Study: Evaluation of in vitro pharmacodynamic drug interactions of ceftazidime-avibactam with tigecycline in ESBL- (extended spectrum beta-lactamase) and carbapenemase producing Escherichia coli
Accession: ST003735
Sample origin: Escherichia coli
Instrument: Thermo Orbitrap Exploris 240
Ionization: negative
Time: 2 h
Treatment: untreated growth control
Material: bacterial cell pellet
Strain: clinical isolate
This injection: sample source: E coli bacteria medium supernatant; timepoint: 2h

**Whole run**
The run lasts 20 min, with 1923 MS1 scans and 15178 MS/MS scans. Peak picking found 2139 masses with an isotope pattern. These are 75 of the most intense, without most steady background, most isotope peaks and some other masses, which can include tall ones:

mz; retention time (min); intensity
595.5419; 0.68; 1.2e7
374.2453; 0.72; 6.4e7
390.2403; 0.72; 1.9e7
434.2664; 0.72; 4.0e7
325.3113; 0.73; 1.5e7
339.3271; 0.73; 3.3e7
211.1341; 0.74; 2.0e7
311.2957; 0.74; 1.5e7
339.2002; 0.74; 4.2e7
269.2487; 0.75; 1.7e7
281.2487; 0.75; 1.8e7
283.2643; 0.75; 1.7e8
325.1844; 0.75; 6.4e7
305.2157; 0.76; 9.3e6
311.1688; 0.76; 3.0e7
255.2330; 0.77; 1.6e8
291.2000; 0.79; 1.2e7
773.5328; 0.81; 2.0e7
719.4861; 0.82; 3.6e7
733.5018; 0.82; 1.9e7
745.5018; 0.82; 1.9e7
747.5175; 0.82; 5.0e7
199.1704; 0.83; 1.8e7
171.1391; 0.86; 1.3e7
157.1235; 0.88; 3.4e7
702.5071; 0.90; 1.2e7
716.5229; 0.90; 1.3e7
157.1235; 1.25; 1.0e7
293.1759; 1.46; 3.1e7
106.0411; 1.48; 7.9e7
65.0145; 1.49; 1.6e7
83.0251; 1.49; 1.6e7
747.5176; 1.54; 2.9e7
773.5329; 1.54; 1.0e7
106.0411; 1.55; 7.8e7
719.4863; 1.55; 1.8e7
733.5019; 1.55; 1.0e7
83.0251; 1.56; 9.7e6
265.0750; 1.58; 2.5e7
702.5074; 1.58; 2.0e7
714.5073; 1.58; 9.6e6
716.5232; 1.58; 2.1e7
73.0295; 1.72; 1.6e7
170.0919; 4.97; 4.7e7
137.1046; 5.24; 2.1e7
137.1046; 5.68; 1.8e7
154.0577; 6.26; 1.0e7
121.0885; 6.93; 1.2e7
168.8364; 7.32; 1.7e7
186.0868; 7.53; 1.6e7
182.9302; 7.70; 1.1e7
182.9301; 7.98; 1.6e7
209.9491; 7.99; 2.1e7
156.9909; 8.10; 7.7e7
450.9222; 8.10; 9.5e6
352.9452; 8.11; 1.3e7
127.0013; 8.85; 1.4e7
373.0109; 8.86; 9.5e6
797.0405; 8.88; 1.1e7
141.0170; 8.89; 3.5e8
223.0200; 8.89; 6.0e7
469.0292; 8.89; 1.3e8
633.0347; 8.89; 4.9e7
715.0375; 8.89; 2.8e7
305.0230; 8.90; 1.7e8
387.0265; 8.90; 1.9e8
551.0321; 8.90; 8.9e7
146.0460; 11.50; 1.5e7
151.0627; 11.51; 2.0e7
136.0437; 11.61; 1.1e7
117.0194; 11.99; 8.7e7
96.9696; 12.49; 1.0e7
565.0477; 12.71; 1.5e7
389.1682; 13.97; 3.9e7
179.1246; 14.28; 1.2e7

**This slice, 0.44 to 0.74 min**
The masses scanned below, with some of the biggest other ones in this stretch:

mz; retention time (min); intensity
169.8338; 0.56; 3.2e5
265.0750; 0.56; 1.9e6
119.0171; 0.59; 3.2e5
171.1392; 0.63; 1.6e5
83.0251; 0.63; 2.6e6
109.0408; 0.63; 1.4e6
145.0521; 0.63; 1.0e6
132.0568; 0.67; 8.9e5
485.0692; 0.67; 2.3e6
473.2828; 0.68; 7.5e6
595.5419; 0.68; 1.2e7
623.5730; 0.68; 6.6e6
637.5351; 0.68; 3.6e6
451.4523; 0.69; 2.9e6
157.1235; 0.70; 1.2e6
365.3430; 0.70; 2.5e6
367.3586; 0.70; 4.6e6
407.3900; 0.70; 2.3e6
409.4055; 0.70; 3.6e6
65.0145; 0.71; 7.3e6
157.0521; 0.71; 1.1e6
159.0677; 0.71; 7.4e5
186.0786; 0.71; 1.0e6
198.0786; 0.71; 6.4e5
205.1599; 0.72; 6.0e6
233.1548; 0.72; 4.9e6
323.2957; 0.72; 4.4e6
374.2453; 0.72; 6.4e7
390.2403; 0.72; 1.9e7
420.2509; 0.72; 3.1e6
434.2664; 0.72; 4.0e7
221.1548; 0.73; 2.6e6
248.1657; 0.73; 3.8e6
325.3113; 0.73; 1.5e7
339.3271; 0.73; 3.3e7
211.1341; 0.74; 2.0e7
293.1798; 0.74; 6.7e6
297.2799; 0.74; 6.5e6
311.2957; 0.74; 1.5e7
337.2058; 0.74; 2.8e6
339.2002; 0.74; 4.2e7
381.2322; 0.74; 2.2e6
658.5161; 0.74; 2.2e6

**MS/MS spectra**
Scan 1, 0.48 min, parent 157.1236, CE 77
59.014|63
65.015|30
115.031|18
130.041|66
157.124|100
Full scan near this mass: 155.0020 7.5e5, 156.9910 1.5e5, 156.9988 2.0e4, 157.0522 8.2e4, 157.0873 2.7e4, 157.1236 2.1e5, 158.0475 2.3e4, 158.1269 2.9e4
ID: C9H17O2-; most likely C9H18O2 as [M-H]-. No structure assigned. The spectrum may be mixed.

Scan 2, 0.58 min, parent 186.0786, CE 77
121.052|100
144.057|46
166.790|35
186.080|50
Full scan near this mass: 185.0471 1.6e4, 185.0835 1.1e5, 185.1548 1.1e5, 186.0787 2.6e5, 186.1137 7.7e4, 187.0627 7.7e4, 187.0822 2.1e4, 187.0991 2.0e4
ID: C9H8N5-; most likely C9H9N5 as [M-H]-. No structure assigned.
Assigned peaks: 186.080: C9H8N5- precursor; 144.057: C8H6N3- (CH2N2 lost); 121.052: C5H5N4- (C4H3N lost)

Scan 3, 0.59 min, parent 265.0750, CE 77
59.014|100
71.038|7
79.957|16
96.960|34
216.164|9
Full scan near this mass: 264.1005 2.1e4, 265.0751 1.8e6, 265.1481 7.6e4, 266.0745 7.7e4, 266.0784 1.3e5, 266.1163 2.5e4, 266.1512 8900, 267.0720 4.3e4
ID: Ion formula probably C10H17O6S-. A better scan would help confirm this.
Assigned peaks: 96.960: HO4S-; 59.014: C2H3O2-

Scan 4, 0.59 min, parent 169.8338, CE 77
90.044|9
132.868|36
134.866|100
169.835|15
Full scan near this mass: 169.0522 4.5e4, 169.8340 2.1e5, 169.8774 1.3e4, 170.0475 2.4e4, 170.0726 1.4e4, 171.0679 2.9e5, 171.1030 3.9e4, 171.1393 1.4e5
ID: Likely inorganic or metal-containing ion. A better scan would help confirm this.

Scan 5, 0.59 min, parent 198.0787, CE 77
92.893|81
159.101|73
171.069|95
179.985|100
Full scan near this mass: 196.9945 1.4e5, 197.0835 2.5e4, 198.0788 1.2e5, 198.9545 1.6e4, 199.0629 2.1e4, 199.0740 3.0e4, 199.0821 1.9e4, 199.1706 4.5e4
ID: The ion is C10H8N5-. A better scan would help confirm this. Much of the strong signal is not assigned to this ion.

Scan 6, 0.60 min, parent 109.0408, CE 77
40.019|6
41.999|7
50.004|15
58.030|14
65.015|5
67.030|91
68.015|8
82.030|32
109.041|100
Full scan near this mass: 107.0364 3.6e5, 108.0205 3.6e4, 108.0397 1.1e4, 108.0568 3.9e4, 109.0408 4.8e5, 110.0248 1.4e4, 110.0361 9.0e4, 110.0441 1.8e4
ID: C5H5N2O-; most likely C5H6N2O as [M-H]-. No structure assigned.
Assigned peaks: 109.041: C5H5N2O- precursor; 82.030: C4H4NO- (HCN lost); 68.015: C3H2NO- (C2H3N lost); 67.030: C3H3N2- (C2H2O lost); 65.015: C3HN2- (C2H4O lost); 50.004: C3N- (C2H5NO lost); 41.999: CNO- (C4H5N lost); 40.019: C2H2N- (C3H3NO lost)
Structure candidates for C5H6N2O [M-H]-, most likely first: 31% N-[(Z)-2-cyanoethenyl]acetamide, CC(=O)NC=CC#N; 8% N-(1-cyanoethenyl)acetamide, C=C(C#N)NC(C)=O; 61% not listed

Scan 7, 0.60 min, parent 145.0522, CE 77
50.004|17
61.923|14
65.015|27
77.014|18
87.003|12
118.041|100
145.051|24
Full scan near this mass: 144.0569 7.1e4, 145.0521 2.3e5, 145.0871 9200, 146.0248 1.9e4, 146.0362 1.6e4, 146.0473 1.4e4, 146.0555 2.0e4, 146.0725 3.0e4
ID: C7H5N4-; most likely C7H6N4 as [M-H]-. No structure assigned.
Assigned peaks: 145.051: C7H5N4- precursor; 118.041: C6H4N3- (HCN lost); 77.014: C4HN2- (C3H4N2 lost); 65.015: C3HN2- (C4H4N2 lost); 50.004: C3N- (C4H5N3 lost)

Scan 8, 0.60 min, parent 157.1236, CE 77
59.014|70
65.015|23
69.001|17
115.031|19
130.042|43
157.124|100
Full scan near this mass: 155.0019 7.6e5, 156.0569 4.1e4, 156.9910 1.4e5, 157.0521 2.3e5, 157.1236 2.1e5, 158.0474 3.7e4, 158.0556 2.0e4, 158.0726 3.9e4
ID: C9H17O2-; most likely C9H18O2 as [M-H]-. No structure assigned. The spectrum may be mixed.

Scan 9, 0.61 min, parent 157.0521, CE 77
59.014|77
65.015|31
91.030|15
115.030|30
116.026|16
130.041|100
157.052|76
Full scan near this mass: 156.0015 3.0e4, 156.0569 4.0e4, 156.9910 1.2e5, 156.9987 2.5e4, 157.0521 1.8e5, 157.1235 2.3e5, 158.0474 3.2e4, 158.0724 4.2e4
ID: C8H5N4-; most likely C8H6N4 as [M-H]-. No structure assigned.
Assigned peaks: 157.052: C8H5N4- precursor; 130.041: C7H4N3- (HCN lost); 91.030: C5H3N2- (C3H2N2 lost); 65.015: C3HN2- (C5H4N2 lost)
Structure candidates for C8H6N4 [M-H]-, most likely first: 5% [3-(cyanoamino)phenyl]cyanamide, N#CNc1cccc(NC#N)c1; 5% [2-(cyanoamino)phenyl]cyanamide, N#CNc1ccccc1NC#N; 5% quinoxaline-2,3-diimine, N=C1N=c2ccccc2=NC1=N; 4% [4-(cyanoamino)phenyl]cyanamide, N#CNc1ccc(NC#N)cc1; 81% not listed

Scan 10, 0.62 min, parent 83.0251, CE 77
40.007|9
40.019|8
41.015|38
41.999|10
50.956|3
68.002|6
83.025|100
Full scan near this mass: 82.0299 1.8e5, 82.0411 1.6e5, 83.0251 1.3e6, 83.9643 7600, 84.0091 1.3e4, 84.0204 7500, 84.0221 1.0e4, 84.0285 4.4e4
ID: The ion is C3H3N2O-.
Assigned peaks: 83.025: C3H3N2O- precursor; 68.002: C2N2O-•; 41.999: CNO- (C2H3N lost); 40.019: C2H2N- (HNCO lost)

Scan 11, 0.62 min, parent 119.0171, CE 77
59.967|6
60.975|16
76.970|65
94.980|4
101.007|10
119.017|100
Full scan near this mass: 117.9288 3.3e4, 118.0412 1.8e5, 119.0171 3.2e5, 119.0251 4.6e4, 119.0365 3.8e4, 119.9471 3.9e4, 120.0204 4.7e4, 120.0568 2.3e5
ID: Ion formula probably C4H7O2S-. Class: Sulfonyls.
Assigned peaks: 119.017: C4H7O2S- precursor; 101.007: C4H5OS- (H2O lost); 76.970: CHO2S- (C3H6 lost); 60.975: CHOS- (C3H6O lost)

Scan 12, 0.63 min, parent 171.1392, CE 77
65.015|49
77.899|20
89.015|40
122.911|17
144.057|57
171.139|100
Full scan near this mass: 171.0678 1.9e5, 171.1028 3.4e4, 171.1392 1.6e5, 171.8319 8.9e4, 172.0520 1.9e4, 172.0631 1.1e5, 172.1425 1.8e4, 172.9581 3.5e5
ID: The ion is C10H19O2-. Much of the strong signal is not assigned to this ion. The spectrum may be mixed.

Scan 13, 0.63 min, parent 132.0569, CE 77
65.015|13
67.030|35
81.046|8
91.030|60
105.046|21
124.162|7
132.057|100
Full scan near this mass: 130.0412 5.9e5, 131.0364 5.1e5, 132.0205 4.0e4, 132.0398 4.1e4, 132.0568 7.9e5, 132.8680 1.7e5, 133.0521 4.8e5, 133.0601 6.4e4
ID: The ion is C7H6N3-.
Assigned peaks: 132.057: C7H6N3- precursor; 105.046: C6H5N2- (HCN lost); 91.030: C5H3N2- (C2H3N lost); 67.030: C3H3N2- (C4H3N lost); 65.015: C3HN2- (C4H5N lost)

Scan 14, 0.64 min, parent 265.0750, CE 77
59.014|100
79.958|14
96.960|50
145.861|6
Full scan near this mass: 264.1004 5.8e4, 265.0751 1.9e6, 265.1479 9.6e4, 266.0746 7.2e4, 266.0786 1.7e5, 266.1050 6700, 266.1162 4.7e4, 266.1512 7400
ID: Ion formula probably C10H17O6S-. A better scan would help confirm this.
Assigned peaks: 96.960: HO4S-; 59.014: C2H3O2-

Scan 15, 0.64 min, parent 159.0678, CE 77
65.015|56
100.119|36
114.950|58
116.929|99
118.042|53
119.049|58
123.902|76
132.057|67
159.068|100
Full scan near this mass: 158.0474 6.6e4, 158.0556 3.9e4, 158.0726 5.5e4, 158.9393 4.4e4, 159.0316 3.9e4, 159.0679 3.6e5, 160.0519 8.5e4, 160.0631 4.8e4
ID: C8H7N4-; most likely C8H8N4 as [M-H]-. No structure assigned.

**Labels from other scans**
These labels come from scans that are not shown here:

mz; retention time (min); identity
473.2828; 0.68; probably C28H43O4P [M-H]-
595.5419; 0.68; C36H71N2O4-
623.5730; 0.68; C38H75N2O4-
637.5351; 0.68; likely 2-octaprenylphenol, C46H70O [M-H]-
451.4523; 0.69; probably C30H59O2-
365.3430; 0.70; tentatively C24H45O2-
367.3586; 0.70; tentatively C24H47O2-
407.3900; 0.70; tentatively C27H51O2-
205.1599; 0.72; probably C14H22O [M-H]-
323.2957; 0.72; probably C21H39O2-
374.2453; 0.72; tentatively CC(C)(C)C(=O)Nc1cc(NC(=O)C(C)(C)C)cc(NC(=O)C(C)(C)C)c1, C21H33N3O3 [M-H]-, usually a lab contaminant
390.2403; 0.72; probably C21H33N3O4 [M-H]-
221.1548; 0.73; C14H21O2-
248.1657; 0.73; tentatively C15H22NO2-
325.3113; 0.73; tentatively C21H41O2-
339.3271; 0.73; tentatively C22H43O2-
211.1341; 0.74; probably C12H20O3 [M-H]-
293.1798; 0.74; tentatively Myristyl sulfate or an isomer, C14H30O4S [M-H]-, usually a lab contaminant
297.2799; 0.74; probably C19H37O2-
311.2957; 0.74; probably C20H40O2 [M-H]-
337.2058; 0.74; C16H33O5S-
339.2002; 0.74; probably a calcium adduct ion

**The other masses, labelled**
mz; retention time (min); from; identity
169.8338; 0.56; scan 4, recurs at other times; probably an inorganic or metal-containing ion (perhaps background, or a peak's tail)
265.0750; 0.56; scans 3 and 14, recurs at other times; tentatively C10H17O6S- (perhaps background, or a peak's tail)
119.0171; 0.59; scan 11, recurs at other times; tentatively C4H7O2S- (perhaps background, or a peak's tail)
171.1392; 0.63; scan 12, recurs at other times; probably C10H19O2- (the spectrum may be mixed) (perhaps background, or a peak's tail)
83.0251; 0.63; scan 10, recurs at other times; C3H3N2O- (perhaps background, or a peak's tail)
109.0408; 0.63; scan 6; probably C5H6N2O [M-H]-
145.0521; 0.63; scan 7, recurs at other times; probably C7H6N4 [M-H]- (perhaps background, or a peak's tail)
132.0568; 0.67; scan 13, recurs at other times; C7H6N3- (perhaps background, or a peak's tail)
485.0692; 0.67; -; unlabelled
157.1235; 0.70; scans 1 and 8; probably C9H18O2 [M-H]- (the spectrum may be mixed)
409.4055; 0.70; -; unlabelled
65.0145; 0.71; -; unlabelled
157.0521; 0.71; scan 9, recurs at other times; probably C8H6N4 [M-H]- (perhaps background, or a peak's tail)
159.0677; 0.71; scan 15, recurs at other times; probably C8H8N4 [M-H]- (perhaps background, or a peak's tail)
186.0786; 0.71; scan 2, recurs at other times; probably C9H9N5 [M-H]- (perhaps background, or a peak's tail)
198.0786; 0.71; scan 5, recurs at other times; probably C10H8N5- (the spectrum may be mixed) (perhaps background, or a peak's tail)
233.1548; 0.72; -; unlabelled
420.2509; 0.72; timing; probably [M+HCOO]- of the molecule that gives 374.2453 (C21H33N3O3), usually a lab contaminant
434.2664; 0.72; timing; probably [M+CH3COO]- of the molecule that gives 374.2453 (C21H33N3O3), usually a lab contaminant
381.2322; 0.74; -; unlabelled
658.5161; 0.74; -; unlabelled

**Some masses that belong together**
- At 0.72 min, 3 masses probably come from one molecule, tentatively CC(C)(C)C(=O)Nc1cc(NC(=O)C(C)(C)C)cc(NC(=O)C(C)(C)C)c1 (C21H33N3O3), usually a lab contaminant: 374.2453 [M-H]-, 420.2509 [M+HCOO]- and 434.2664 [M+CH3COO]-.